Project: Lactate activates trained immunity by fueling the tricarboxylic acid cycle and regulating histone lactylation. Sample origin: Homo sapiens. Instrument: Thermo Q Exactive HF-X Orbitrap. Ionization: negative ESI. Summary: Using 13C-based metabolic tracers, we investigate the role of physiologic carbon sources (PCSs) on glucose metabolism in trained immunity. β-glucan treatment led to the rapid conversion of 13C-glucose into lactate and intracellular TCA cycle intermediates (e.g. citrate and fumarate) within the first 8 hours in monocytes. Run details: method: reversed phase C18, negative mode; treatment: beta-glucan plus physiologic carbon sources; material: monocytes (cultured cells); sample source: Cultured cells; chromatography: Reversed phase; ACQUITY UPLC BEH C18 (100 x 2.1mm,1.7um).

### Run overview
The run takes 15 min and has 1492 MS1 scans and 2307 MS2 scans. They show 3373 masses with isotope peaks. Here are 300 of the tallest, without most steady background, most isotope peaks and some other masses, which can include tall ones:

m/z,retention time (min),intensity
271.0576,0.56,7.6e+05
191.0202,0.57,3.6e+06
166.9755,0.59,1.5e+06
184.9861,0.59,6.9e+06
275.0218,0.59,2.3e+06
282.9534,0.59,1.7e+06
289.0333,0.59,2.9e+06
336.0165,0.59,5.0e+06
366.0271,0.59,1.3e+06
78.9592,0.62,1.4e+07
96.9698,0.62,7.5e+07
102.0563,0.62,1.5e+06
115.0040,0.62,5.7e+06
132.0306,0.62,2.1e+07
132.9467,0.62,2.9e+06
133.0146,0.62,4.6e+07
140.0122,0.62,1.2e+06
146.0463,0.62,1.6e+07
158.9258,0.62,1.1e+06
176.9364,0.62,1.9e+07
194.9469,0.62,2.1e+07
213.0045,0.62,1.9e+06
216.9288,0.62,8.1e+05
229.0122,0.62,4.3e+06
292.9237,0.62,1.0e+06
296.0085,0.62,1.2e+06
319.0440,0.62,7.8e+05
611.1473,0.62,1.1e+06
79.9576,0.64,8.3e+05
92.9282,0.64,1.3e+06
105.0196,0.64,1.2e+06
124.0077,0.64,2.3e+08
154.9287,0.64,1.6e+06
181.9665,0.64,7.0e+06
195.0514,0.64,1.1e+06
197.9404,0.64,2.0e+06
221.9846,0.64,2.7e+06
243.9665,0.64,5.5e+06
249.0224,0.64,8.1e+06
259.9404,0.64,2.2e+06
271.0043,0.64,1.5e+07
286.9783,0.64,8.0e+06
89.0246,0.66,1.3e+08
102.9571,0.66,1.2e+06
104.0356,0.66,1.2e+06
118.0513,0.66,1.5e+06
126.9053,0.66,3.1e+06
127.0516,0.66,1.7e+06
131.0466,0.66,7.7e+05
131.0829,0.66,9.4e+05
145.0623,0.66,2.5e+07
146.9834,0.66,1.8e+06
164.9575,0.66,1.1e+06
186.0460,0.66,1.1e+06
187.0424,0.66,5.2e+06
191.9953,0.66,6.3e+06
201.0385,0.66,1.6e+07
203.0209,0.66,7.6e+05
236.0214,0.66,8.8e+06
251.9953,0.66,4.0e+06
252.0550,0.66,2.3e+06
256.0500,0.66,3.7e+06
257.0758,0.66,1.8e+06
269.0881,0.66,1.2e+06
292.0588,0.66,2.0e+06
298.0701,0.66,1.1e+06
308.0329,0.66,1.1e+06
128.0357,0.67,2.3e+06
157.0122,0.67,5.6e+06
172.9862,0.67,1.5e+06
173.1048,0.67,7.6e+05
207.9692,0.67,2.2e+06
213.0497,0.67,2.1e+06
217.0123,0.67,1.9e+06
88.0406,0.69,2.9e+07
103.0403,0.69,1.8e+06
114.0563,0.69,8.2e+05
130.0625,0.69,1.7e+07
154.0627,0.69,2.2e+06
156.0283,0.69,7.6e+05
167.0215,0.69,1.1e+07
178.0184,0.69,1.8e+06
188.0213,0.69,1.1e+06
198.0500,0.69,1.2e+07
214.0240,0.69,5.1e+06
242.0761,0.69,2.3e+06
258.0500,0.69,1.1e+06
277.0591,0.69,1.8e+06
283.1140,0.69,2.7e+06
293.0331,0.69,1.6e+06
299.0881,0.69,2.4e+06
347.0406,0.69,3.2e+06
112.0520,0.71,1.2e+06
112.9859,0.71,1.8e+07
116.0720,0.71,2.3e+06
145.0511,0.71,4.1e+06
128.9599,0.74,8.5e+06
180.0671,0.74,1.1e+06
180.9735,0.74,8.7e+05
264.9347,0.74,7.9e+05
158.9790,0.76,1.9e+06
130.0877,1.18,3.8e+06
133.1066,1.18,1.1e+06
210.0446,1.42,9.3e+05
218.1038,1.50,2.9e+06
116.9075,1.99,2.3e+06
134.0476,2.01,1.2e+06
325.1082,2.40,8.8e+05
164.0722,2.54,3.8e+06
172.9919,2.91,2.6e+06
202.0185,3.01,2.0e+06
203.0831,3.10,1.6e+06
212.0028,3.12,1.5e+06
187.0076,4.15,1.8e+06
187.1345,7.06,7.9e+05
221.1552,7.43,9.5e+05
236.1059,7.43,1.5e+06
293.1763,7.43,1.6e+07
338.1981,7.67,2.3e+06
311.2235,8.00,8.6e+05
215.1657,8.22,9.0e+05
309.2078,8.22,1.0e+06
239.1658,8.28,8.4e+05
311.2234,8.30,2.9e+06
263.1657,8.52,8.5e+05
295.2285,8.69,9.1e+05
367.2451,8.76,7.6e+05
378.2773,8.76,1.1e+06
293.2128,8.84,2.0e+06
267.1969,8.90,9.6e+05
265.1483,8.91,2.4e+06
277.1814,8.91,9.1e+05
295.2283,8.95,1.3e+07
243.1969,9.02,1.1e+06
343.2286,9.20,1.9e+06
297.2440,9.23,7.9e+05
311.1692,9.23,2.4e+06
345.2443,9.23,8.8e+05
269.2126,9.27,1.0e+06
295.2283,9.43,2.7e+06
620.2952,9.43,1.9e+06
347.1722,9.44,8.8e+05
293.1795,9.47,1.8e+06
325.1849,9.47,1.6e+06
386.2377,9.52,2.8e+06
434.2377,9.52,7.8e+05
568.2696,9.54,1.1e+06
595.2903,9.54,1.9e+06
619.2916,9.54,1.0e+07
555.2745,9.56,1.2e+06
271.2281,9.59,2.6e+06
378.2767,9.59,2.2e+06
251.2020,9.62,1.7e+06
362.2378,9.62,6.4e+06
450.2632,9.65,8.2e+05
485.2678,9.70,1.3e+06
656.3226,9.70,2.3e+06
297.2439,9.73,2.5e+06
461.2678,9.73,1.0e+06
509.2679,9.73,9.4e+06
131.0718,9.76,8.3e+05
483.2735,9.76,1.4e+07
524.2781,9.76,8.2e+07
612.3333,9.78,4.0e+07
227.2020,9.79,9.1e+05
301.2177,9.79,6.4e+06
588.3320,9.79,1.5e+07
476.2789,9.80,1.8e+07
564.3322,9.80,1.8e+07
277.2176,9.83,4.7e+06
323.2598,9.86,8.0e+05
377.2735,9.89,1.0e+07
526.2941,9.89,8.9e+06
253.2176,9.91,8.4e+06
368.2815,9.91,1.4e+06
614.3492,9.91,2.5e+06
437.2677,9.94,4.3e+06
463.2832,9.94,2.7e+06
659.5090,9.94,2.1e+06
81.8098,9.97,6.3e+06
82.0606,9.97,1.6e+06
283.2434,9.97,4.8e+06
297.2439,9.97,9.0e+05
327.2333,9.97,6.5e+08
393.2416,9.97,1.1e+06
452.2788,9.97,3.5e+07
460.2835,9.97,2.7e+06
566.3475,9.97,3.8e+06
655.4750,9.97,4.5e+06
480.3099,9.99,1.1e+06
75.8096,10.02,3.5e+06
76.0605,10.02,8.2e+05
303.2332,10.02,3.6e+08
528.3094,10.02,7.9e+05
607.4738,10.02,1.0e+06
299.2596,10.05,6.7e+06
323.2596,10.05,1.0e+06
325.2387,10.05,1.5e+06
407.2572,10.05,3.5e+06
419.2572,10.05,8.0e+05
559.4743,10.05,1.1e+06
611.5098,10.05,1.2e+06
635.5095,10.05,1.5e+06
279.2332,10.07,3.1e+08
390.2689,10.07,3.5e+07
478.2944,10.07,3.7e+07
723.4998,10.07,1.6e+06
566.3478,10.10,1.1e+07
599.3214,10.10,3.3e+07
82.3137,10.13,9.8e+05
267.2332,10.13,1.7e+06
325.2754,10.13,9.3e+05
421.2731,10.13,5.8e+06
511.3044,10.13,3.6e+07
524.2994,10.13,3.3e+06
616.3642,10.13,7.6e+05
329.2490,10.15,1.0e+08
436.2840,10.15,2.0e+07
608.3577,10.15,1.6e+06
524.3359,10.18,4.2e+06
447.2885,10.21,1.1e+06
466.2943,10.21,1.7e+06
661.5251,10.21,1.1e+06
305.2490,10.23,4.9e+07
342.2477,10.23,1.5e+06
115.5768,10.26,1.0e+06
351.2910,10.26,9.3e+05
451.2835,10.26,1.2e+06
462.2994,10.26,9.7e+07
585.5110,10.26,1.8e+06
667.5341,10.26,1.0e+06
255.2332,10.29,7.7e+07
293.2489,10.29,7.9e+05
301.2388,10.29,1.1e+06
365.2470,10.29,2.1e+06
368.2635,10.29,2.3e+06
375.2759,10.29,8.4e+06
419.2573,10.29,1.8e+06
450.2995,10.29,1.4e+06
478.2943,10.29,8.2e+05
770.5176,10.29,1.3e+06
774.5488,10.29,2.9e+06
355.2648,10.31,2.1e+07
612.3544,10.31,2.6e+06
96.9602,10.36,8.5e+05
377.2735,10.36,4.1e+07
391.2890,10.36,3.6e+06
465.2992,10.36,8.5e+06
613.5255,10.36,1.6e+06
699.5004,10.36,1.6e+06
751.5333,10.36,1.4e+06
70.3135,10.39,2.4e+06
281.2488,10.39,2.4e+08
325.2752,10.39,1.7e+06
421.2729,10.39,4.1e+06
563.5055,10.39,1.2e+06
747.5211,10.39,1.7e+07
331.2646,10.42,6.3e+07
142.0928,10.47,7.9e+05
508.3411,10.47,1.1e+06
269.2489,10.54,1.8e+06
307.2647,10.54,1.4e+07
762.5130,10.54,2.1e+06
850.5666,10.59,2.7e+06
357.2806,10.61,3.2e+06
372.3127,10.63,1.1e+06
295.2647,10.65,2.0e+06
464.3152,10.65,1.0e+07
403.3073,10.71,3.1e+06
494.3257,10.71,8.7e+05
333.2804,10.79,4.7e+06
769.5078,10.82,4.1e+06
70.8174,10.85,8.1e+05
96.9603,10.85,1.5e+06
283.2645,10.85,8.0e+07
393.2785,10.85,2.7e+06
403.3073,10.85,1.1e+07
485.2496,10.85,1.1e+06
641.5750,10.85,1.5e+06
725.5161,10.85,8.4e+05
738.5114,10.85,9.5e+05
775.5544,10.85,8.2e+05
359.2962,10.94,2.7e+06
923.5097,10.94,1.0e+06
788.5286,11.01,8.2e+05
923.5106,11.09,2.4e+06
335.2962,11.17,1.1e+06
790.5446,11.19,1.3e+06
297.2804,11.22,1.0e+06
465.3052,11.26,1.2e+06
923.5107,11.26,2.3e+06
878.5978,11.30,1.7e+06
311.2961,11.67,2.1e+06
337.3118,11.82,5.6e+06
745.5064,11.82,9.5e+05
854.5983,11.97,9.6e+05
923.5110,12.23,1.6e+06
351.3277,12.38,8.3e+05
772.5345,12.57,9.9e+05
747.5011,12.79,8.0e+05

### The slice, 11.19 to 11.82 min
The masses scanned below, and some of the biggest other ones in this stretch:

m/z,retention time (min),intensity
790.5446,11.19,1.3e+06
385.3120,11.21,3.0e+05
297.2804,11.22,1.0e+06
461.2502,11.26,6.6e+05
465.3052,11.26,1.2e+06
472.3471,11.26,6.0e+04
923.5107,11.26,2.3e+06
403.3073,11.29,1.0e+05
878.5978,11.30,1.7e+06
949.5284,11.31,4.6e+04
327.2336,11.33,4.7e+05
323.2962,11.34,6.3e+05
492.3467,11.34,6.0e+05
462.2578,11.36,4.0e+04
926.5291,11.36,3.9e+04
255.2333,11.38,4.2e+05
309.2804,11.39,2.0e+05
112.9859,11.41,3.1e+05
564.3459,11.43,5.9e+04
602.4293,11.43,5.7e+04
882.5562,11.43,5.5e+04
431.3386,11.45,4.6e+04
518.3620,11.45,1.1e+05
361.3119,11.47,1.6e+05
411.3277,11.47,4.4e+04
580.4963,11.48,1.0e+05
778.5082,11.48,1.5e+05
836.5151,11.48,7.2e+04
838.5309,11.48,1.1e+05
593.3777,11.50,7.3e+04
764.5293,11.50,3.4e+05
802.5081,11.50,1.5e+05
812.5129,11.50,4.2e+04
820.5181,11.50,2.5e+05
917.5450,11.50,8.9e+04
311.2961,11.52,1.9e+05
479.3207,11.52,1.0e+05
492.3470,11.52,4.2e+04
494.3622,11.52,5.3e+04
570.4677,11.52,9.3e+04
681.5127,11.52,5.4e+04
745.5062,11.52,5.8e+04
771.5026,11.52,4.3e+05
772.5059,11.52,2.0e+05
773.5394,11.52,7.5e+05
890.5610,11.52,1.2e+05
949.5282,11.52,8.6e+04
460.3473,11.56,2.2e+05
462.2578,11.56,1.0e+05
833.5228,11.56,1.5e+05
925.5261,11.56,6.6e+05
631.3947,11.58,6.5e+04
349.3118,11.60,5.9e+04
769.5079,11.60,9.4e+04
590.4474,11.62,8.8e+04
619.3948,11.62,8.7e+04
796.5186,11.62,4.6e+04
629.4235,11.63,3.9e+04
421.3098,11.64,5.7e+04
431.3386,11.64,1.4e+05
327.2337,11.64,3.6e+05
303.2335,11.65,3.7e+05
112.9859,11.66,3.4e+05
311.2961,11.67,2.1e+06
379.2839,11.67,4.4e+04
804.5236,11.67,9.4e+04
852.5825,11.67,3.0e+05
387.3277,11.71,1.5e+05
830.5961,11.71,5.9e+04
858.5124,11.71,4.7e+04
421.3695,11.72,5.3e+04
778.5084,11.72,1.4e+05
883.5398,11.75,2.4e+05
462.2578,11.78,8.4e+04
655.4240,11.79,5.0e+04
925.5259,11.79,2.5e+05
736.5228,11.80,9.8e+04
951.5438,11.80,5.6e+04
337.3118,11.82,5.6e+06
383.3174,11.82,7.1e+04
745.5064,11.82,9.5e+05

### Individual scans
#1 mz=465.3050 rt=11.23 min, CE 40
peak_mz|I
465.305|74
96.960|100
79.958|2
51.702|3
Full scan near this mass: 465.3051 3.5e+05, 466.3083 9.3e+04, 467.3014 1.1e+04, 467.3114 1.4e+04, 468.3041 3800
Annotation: [M-H]- of C27H46O4S; best candidate, uncertain: cholesterol sulfate, CC(C)CCCC(C)C1CCC2C3CC=C4CC(OS(=O)(=O)O)CCC4(C)C3CCC12C.
Chance of each structure for C27H46O4S [M-H]-:
cholesterol sulfate, CC(C)CCCC(C)C1CCC2C3CC=C4CC(OS(=O)(=O)O)CCC4(C)C3CCC12C, p=0.52
other, p=0.48
Fragment ions:
96.960: HO4S-
465.305: C27H45O4S- (precursor)

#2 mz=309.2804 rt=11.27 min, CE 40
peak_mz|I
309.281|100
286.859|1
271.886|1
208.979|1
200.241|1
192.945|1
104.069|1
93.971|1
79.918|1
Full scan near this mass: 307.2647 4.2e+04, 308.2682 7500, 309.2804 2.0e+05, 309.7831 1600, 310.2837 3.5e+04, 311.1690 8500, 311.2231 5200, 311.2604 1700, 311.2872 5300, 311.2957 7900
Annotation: Tentative composition C20H37O2-.

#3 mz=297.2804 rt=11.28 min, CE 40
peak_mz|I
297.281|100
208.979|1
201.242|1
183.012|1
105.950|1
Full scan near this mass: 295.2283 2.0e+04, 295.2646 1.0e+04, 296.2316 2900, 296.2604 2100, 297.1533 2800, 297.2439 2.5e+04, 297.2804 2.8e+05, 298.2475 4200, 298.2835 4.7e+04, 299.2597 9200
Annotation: Tentative composition C19H37O2-.

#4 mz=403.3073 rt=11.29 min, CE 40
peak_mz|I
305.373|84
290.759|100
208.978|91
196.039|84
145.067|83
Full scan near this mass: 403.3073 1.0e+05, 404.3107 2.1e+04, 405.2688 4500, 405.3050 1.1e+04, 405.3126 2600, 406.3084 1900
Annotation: Tentative composition C22H43O6-. Some main peaks are unassigned, so the spectrum may be mixed.

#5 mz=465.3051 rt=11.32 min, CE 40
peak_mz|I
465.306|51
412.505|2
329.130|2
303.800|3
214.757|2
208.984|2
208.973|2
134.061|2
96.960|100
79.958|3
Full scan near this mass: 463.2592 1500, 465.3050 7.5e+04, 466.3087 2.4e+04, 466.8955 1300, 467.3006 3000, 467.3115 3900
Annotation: Tentatively cholesterol sulfate, CC(C)CCCC(C)C1CCC2C3CC=C4CC(OS(=O)(=O)O)CCC4(C)C3CCC12C or a related isomer (C27H46O4S, [M-H]-).
Chance of each structure for C27H46O4S [M-H]-:
cholesterol sulfate, CC(C)CCCC(C)C1CCC2C3CC=C4CC(OS(=O)(=O)O)CCC4(C)C3CCC12C, p=0.33
CC(C)CCCC(C)C1CCC2C3CC=C4C(OS(=O)(=O)O)CCCC4(C)C3CCC12C, p=0.05
CC(CCC(C)(C)C)C1CCC2C3CC=C4CC(OS(=O)(=O)O)CCC4(C)C3CCC12C, p=0.04
CC(C)CCCC(C)C1CCC2C3CC=C4CCCC(OS(=O)(=O)O)C4(C)C3CCC12C, p=0.03
other, p=0.55
Fragment ions:
96.960: HO4S-
465.306: C27H45O4S- (precursor)

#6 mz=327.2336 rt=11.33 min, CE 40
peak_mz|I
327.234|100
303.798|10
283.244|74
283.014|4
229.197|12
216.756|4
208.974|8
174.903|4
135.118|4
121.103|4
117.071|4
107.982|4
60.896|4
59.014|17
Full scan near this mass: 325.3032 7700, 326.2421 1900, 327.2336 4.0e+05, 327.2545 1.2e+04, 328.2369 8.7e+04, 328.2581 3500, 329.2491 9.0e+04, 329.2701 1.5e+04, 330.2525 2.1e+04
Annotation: Tentative composition C22H31O2-. A better scan would help confirm this.
Fragment ions:
59.014: C2H3O2-
117.071: C9H9-
121.103: C9H13-
135.118: C10H15-
229.197: C17H25- (C5H6O2 lost)
283.244: C21H31- (CO2 lost)
327.234: C22H31O2- (precursor)

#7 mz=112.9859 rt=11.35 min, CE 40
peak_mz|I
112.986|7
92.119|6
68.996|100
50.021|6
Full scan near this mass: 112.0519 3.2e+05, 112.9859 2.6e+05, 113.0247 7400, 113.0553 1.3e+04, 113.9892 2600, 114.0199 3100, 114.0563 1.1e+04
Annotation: [M-H]- of C2HF3O2; best candidate, uncertain: Trifluoroacetic acid, O=C(O)C(F)(F)F.
Chance of each structure for C2HF3O2 [M-H]-:
Trifluoroacetic acid, O=C(O)C(F)(F)F, p=0.56
2,2-difluoro-2-hydroxyacetyl fluoride, O=C(F)C(O)(F)F, p=0.09
3,3,4-trifluorodioxetane, FC1OOC1(F)F, p=0.04
other, p=0.31
Fragment ions:
68.996: CF3- (CO2 lost)
112.986: C2F3O2- (precursor)

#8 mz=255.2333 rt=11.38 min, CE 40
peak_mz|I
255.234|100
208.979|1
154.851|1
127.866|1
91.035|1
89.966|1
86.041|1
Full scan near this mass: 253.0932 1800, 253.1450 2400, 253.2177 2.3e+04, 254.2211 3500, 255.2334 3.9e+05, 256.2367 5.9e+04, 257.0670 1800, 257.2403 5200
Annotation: Composition C16H31O2-; not identified further. A better scan would help confirm this.

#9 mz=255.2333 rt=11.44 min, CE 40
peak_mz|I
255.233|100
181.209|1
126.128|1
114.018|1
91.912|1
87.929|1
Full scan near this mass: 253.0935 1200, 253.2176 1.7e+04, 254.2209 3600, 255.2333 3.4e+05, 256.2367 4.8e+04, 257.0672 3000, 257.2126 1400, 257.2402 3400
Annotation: Tentative composition C16H31O2-. May be an in-source fragment.

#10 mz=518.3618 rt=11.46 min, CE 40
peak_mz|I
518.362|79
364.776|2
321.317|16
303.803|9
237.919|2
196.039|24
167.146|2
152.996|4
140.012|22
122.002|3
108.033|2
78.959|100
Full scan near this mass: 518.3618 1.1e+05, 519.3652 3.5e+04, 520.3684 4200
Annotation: A weak lead: LPE O-22:2, C27H54NO6P, [M-H]-.
Fragment ions:
78.959: O3P-
140.012: C2H7NO4P-
196.039: C5H11NO5P-
321.317: C22H41O-
518.362: C27H53NO6P- (precursor)

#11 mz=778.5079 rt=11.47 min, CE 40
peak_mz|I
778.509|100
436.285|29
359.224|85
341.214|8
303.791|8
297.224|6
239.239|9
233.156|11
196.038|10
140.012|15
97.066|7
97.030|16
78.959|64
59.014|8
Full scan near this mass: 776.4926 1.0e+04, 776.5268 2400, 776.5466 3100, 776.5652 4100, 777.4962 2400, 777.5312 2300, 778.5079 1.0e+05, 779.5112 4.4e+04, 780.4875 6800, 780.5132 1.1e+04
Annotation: Likely formula C43H74NO9P ([M-H]-, ion C43H73NO9P-).
Fragment ions:
59.014: C2H3O2-
78.959: O3P-
97.030: C5H5O2-
97.066: C6H9O-
140.012: C2H7NO4P-
196.038: C5H11NO5P-
233.156: C15H21O2-
239.239: C16H31O-
297.224: C21H29O-
778.509: C43H73NO9P- (precursor)

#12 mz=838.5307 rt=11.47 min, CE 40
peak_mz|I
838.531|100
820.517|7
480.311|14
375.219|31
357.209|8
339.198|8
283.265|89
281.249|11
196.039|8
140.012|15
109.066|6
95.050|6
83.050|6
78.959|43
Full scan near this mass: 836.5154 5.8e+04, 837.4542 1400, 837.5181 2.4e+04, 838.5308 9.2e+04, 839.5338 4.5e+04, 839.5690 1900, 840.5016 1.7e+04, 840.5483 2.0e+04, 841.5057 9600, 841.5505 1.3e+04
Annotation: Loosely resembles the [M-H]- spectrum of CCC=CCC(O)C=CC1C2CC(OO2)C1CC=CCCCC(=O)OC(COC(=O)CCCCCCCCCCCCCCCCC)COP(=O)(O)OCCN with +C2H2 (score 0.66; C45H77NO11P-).

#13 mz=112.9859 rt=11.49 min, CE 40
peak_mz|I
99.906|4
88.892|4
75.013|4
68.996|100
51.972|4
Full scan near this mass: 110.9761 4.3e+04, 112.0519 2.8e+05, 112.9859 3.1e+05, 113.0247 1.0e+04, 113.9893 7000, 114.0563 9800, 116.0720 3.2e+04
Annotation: [M-H]- of C2HF3O2; best candidate, uncertain: Trifluoroacetic acid, O=C(O)C(F)(F)F.
Chance of each structure for C2HF3O2 [M-H]-:
Trifluoroacetic acid, O=C(O)C(F)(F)F, p=0.56
2,2-difluoro-2-hydroxyacetyl fluoride, O=C(F)C(O)(F)F, p=0.08
3,3,4-trifluorodioxetane, FC1OOC1(F)F, p=0.04
other, p=0.32
Fragment ions:
68.996: CF3- (CO2 lost)

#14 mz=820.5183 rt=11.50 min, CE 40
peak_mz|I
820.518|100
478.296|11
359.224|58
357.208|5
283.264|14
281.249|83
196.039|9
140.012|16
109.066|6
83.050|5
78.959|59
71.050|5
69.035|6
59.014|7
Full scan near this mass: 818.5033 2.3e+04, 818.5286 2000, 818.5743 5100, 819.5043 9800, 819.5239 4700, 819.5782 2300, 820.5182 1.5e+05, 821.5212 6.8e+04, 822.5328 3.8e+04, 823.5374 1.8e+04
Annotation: Likely the lipid PE 40:7;O2 (C45H76NO10P, [M-H]-).
Fragment ions:
59.014: C2H3O2-
69.035: C4H5O-
71.050: C4H7O-
78.959: O3P-
83.050: C5H7O-
109.066: C7H9O-
140.012: C2H7NO4P-
196.039: C5H11NO5P-
281.249: C18H33O2-
283.264: C18H35O2-
820.518: C45H75NO10P- (precursor)

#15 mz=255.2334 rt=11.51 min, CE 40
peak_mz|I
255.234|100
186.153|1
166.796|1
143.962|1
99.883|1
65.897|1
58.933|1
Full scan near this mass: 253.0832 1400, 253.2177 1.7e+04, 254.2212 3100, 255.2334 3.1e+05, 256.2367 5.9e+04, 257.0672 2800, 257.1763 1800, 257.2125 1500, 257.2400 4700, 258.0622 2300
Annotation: Tentative composition C16H31O2-. May be an in-source fragment.

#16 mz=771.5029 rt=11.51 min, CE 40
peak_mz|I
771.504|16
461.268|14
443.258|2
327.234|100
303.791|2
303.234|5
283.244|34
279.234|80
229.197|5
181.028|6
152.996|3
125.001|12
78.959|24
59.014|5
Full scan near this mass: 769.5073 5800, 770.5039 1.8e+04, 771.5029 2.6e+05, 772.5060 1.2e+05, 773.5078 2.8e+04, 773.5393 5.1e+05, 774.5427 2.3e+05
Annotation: Likely formula C45H73O8P ([M-H]-, ion C45H72O8P-).
Fragment ions:
59.014: C2H3O2-
78.959: O3P-
125.001: C2H6O4P-
181.028: C5H10O5P-
229.197: C17H25-
279.234: C18H31O2-
283.244: C21H31-
303.234: C20H31O2-
771.504: C45H72O8P- (precursor)

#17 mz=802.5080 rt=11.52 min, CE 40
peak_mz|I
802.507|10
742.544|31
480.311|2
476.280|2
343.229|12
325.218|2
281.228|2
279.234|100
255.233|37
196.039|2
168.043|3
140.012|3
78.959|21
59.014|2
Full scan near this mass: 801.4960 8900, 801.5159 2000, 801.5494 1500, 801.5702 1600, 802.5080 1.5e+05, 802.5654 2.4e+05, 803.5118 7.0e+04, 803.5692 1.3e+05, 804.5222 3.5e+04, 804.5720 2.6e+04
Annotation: Comes out with scan 14, and the two masses fit one molecule, C45H76NO10P, as [M-H]- there and [M-H-H2O]- here. That would make the ion C45H73NO9P-.
Fragment ions:
78.959: O3P-
255.233: C16H31O2-
279.234: C18H31O2-
802.507: C45H73NO9P- (precursor)

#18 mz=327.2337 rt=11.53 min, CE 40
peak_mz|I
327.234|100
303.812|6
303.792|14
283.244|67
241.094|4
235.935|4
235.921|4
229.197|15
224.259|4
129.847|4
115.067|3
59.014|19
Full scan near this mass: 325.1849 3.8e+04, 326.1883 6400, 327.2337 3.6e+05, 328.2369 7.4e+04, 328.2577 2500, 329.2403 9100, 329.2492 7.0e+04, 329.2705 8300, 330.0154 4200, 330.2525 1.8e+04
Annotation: A weak lead: FA 22:6, C22H32O2, [M-H]-. A better scan would help confirm this.
Fragment ions:
59.014: C2H3O2-
229.197: C17H25- (C5H6O2 lost)
283.244: C21H31- (CO2 lost)
327.234: C22H31O2- (precursor)

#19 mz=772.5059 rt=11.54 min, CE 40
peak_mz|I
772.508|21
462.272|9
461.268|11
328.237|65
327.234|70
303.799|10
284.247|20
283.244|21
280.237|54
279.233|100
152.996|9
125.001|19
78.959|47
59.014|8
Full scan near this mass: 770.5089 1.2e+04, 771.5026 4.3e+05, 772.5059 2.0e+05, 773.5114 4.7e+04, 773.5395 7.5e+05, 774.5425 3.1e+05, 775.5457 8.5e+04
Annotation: Tentatively CCC=CCC=CCC=CCC=CCC=CCCCC(=O)OC(COC(=O)CCCCCCCCCC=CCC=CCC=CCC)COP(=O)(O)OCC or a related isomer (C45H73O8P, [M-H]-). Likely class: Glycerophospholipids. What was isolated is the M+1 isotope of that ion.

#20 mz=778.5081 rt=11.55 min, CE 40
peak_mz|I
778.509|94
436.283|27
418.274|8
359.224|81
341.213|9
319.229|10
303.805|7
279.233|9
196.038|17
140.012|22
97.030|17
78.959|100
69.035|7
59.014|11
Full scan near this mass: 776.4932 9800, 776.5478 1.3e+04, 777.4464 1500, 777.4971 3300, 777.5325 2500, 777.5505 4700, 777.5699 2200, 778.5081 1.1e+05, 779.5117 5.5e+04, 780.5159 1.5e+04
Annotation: Likely formula C43H74NO9P ([M-H]-, ion C43H73NO9P-).
Fragment ions:
59.014: C2H3O2-
69.035: C4H5O-
78.959: O3P-
97.030: C5H5O2-
140.012: C2H7NO4P-
196.038: C5H11NO5P-
279.233: C18H31O2-
319.229: C20H31O3-
778.509: C43H73NO9P- (precursor)

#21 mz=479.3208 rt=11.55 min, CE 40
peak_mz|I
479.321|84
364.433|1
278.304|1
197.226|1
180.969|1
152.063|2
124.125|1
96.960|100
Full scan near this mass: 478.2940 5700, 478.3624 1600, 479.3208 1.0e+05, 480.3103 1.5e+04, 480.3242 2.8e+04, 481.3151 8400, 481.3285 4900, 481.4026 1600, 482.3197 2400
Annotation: Tentatively CC(C)C(C)CCC(C)C1CCC2C3CC=C4CC(OS(=O)(=O)O)CCC4(C)C3CCC12C or a related isomer (C28H48O4S, [M-H]-).
Chance of each structure for C28H48O4S [M-H]-:
CC(C)C(C)CCC(C)C1CCC2C3CC=C4CC(OS(=O)(=O)O)CCC4(C)C3CCC12C, p=0.16
C=C(CCC(C)C1CCC2C3CCC4CC(OS(=O)(=O)O)CCC4(C)C3CCC12C)C(C)C, p=0.06
other, p=0.78
Fragment ions:
96.960: HO4S-
479.321: C28H47O4S- (precursor)

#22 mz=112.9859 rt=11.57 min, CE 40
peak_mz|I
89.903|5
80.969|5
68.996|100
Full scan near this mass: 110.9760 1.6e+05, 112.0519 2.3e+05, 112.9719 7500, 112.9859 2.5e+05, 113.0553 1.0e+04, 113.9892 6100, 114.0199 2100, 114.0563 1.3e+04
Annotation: [M-H]- of C2HF3O2; best candidate, uncertain: Trifluoroacetic acid, O=C(O)C(F)(F)F.
Chance of each structure for C2HF3O2 [M-H]-:
Trifluoroacetic acid, O=C(O)C(F)(F)F, p=0.53
2,2-difluoro-2-hydroxyacetyl fluoride, O=C(F)C(O)(F)F, p=0.09
difluoromethyl carbonofluoridate, O=C(F)OC(F)F, p=0.05
other, p=0.33
Fragment ions:
68.996: CF3- (CO2 lost)

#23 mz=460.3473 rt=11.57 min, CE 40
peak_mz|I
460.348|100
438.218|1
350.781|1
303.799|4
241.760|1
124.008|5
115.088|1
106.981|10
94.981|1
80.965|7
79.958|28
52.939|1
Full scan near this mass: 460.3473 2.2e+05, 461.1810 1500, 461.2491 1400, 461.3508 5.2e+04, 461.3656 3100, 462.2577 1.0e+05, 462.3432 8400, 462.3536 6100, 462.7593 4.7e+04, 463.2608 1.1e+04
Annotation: Tentative composition C25H50NO4S-.
Chance of each structure for C25H51NO4S [M-H]-:
2-(tricosanoylamino)ethanesulfonic acid, CCCCCCCCCCCCCCCCCCCCCCC(=O)NCCS(=O)(=O)O, p=0.42
other, p=0.58
Fragment ions:
80.965: HO3S-
106.981: C2H3O3S-
124.008: C2H6NO3S-
460.348: C25H50NO4S- (precursor)

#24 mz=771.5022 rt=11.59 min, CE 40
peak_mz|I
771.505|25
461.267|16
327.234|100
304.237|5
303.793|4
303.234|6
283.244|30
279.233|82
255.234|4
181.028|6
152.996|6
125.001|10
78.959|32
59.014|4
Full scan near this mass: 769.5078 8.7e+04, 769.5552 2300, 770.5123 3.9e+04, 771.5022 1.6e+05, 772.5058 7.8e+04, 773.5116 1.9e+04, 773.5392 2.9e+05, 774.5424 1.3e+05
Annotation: Likely formula C45H73O8P ([M-H]-, ion C45H72O8P-).
Fragment ions:
59.014: C2H3O2-
78.959: O3P-
125.001: C2H6O4P-
152.996: C3H6O5P-
181.028: C5H10O5P-
255.234: C16H31O2-
279.233: C18H31O2-
283.244: C21H31-
303.234: C20H31O2-
771.505: C45H72O8P- (precursor)

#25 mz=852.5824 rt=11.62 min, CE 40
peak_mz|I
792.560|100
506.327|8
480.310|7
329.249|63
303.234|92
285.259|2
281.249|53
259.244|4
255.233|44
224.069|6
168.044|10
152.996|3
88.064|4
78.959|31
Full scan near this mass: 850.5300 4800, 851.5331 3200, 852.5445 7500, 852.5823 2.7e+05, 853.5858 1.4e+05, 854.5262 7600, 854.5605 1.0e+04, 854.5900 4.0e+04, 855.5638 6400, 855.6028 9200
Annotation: Fragments are those of a phosphatidylcholine. Mass fits PC 38:5, C46H82NO8P, as [M+HCOO]-.
Fragment ions:
78.959: O3P-
168.044: C4H11NO4P-
224.069: C7H15NO5P-
255.233: C16H31O2-
259.244: C19H31-
281.249: C18H33O2-
303.234: C20H31O2-
329.249: C22H33O2-
480.310: C23H47NO7P-
506.327: C25H49NO7P-
792.560: C45H79NO8P- (C2H4O2 lost)

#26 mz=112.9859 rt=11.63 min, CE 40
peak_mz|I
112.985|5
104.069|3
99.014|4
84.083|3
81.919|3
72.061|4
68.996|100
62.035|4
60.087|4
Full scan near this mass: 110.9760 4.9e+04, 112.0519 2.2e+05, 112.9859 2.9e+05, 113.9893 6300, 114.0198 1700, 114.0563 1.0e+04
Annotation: Likely formula C2HF3O2 ([M-H]-, ion C2F3O2-). Likely class: Carboxylic acids and derivatives.
Chance of each structure for C2HF3O2 [M-H]-:
Trifluoroacetic acid, O=C(O)C(F)(F)F, p=0.50
2,2-difluoro-2-hydroxyacetyl fluoride, O=C(F)C(O)(F)F, p=0.07
3,3,4-trifluorodioxetane, FC1OOC1(F)F, p=0.03
other, p=0.40
Fragment ions:
68.996: CF3- (CO2 lost)
112.985: C2F3O2- (precursor)

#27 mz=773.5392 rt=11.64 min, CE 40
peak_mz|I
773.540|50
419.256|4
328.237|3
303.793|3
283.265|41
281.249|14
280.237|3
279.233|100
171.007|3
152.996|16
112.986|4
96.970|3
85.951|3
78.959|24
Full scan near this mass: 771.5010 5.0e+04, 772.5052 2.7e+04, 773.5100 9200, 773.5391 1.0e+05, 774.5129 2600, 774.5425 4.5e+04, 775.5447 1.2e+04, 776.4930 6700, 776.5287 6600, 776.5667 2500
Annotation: [M-H]- of PG 36:2, C42H79O10P (rule-based lipid annotation).
Fragment ions:
78.959: O3P-
152.996: C3H6O5P-
279.233: C18H31O2-
281.249: C18H33O2-
283.265: C18H35O2-
773.540: C42H78O10P- (precursor)

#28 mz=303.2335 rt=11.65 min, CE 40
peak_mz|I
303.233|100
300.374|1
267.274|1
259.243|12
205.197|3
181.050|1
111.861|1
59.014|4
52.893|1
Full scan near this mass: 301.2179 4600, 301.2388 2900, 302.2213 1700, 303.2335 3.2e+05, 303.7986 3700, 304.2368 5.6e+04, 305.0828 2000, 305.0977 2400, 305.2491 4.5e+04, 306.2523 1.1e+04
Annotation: Composition C20H31O2-; not identified further. May be an in-source fragment.
Fragment ions:
59.014: C2H3O2-
205.197: C15H25- (C5H6O2 lost)
259.243: C19H31- (CO2 lost)
303.233: C20H31O2- (precursor)

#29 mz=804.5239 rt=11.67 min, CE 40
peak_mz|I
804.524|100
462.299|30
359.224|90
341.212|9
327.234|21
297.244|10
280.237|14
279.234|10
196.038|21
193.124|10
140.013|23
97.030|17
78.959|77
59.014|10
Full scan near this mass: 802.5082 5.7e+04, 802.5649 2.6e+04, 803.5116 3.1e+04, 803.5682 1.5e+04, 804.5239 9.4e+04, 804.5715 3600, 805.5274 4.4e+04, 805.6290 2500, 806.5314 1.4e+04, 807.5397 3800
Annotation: Likely the lipid PE O-40:8;O2 (C45H76NO9P, [M-H]-).
Fragment ions:
59.014: C2H3O2-
78.959: O3P-
97.030: C5H5O2-
140.013: C2H7NO4P-
193.124: C12H17O2-
196.038: C5H11NO5P-
279.234: C18H31O2-
297.244: C18H33O3-
327.234: C22H31O2-
804.524: C45H75NO9P- (precursor)

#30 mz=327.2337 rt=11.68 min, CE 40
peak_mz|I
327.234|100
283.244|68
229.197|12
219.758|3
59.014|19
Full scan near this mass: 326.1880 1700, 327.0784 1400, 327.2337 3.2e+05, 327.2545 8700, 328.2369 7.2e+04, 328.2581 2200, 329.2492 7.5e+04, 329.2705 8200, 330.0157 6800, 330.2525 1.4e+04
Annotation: [M-H]- of FA 22:6, C22H32O2.
Fragment ions:
59.014: C2H3O2-
229.197: C17H25- (C5H6O2 lost)
283.244: C21H31- (CO2 lost)
327.234: C22H31O2- (precursor)

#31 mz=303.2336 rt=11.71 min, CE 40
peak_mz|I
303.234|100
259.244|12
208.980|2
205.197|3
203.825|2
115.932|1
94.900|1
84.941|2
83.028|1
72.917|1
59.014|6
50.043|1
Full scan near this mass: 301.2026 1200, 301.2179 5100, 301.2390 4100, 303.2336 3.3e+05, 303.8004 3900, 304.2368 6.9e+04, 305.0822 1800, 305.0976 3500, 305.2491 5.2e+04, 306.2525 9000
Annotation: Likely formula C20H32O2 ([M-H]-, ion C20H31O2-). A better scan would help confirm this.
Fragment ions:
59.014: C2H3O2-
205.197: C15H25- (C5H6O2 lost)
259.244: C19H31- (CO2 lost)
303.234: C20H31O2- (precursor)

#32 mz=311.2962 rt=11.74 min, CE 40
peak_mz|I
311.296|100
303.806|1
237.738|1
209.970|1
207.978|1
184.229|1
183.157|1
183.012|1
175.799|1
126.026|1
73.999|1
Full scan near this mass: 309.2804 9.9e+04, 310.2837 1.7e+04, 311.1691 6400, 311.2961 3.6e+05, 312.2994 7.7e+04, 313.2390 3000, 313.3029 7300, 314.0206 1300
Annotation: Tentative composition C20H39O2-.

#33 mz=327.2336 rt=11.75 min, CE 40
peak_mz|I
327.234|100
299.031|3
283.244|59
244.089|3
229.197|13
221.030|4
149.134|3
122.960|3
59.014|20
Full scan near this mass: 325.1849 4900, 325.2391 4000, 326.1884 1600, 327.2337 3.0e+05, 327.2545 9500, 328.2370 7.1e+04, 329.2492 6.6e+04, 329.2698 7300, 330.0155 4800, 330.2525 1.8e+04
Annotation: [M-H]- of FA 22:6, C22H32O2.
Fragment ions:
59.014: C2H3O2-
149.134: C11H17-
229.197: C17H25- (C5H6O2 lost)
283.244: C21H31- (CO2 lost)
327.234: C22H31O2- (precursor)

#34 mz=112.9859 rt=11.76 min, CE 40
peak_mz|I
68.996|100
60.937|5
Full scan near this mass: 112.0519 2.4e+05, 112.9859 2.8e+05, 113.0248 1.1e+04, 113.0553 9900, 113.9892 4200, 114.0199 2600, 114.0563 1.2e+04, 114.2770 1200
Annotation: Likely formula C2HF3O2 ([M-H]-, ion C2F3O2-). A better scan would help confirm this.
Chance of each structure for C2HF3O2 [M-H]-:
Trifluoroacetic acid, O=C(O)C(F)(F)F, p=0.47
2,2-difluoro-2-hydroxyacetyl fluoride, O=C(F)C(O)(F)F, p=0.11
fluoro 2,2-difluoroacetate, O=C(OF)C(F)F, p=0.03
other, p=0.39
Fragment ions:
68.996: CF3- (CO2 lost)

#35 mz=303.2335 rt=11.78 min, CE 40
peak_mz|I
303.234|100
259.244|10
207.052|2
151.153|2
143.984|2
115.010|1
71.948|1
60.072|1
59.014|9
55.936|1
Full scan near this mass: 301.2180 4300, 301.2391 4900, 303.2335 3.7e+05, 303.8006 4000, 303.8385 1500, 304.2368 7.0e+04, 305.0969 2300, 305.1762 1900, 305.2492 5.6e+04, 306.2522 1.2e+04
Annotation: Tentative composition C20H31O2-. May be an in-source fragment.
Fragment ions:
59.014: C2H3O2-
259.244: C19H31- (CO2 lost)
303.234: C20H31O2- (precursor)

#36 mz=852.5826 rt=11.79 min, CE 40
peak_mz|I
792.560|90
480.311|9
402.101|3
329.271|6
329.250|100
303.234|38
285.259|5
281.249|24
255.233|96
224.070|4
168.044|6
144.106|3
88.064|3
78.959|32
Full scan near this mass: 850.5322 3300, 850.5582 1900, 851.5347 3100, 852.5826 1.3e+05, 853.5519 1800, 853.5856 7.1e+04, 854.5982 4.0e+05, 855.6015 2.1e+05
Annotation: Level 3: PC 16:0_22:5 | C46H82NO8P | [M+HCOO]-.
Fragment ions:
78.959: O3P-
168.044: C4H11NO4P-
224.070: C7H15NO5P-
255.233: C16H31O2-
281.249: C18H33O2-
285.259: C21H33-
303.234: C20H31O2-
329.250: C22H33O2-
329.271: C19H37O4-
480.311: C23H47NO7P-
792.560: C45H79NO8P- (C2H4O2 lost)

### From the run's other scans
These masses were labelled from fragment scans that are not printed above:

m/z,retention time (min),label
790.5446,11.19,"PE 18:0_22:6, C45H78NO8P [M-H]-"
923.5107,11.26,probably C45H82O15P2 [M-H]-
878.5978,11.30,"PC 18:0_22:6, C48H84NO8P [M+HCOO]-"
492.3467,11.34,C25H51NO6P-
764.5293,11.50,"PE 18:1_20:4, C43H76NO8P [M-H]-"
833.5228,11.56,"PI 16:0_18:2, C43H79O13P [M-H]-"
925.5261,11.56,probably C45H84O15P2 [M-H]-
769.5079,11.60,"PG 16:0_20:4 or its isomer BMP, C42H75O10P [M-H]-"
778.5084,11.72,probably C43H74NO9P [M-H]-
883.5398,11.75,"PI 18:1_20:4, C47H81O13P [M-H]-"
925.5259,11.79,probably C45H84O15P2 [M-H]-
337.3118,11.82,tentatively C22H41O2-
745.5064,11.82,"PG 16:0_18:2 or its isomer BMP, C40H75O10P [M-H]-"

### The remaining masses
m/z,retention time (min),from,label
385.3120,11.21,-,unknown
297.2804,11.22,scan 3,tentatively C19H37O2-
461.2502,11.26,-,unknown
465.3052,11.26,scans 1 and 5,"tentatively cholesterol sulfate, C27H46O4S [M-H]-"
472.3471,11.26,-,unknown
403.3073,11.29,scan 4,tentatively C22H43O6- (the spectrum may be mixed)
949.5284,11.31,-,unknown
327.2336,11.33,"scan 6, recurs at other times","tentatively C22H31O2- (perhaps background, or a peak's tail)"
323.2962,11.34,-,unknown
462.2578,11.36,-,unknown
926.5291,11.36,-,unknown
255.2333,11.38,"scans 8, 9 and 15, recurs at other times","probably C16H31O2- (perhaps background, or a peak's tail)"
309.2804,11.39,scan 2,tentatively C20H37O2-
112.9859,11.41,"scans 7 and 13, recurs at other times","tentatively Trifluoroacetic acid, C2HF3O2 [M-H]-, usually a lab contaminant (perhaps background, or a peak's tail)"
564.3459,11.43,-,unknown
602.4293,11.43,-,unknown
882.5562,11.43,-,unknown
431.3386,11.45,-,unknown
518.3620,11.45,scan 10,"tentatively LPE O-22:2, C27H54NO6P [M-H]-"
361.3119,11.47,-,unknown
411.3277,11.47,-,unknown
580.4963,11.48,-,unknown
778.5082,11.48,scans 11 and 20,probably C43H74NO9P [M-H]-
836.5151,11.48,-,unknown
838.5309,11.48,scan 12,unknown
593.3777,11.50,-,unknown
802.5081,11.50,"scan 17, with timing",probably [M-H-H2O]- of the molecule that gives 820.5181 (likely PE 40:7;O2)
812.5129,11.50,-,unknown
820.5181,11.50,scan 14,"likely PE 40:7;O2, C45H76NO10P [M-H]-"
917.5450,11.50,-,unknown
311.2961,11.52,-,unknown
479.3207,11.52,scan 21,"tentatively CC(C)C(C)CCC(C)C1CCC2C3CC=C4CC(OS(=O)(=O)O)CCC4(C)C3CCC12C or an isomer, C28H48O4S [M-H]-"
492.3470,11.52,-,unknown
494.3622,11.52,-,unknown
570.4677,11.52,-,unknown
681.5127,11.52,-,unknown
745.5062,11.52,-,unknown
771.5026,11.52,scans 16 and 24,probably C45H73O8P [M-H]-
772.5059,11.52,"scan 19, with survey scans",probably an isotope peak of 771.5026
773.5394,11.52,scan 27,"PG 36:2 or its isomer BMP, C42H79O10P [M-H]-"
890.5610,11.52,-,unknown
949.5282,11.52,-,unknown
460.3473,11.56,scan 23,tentatively C25H50NO4S-
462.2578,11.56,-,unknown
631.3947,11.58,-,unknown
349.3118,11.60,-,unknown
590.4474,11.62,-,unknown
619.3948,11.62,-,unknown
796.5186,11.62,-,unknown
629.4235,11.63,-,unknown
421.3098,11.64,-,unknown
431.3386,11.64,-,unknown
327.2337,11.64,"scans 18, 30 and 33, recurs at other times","FA 22:6, C22H32O2 [M-H]- (perhaps background, or a peak's tail)"
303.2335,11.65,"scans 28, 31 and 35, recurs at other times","probably C20H32O2 [M-H]- (perhaps background, or a peak's tail)"
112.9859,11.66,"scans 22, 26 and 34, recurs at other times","tentatively Trifluoroacetic acid, C2HF3O2 [M-H]-, usually a lab contaminant (perhaps background, or a peak's tail)"
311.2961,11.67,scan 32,tentatively C20H39O2-
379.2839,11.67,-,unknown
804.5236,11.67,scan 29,"likely PE O-40:8;O2, C45H76NO9P [M-H]-"
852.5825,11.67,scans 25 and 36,"PC 38:5, C46H82NO8P [M+HCOO]-"
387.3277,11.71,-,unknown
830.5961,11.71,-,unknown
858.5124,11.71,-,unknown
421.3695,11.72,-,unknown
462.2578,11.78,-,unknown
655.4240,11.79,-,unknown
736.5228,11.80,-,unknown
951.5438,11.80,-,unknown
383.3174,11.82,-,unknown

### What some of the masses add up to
- At 11.50 min, 2 masses probably come from one molecule, likely PE 40:7;O2 (C45H76NO10P): 820.5181 [M-H]- and 802.5081 [M-H-H2O]-.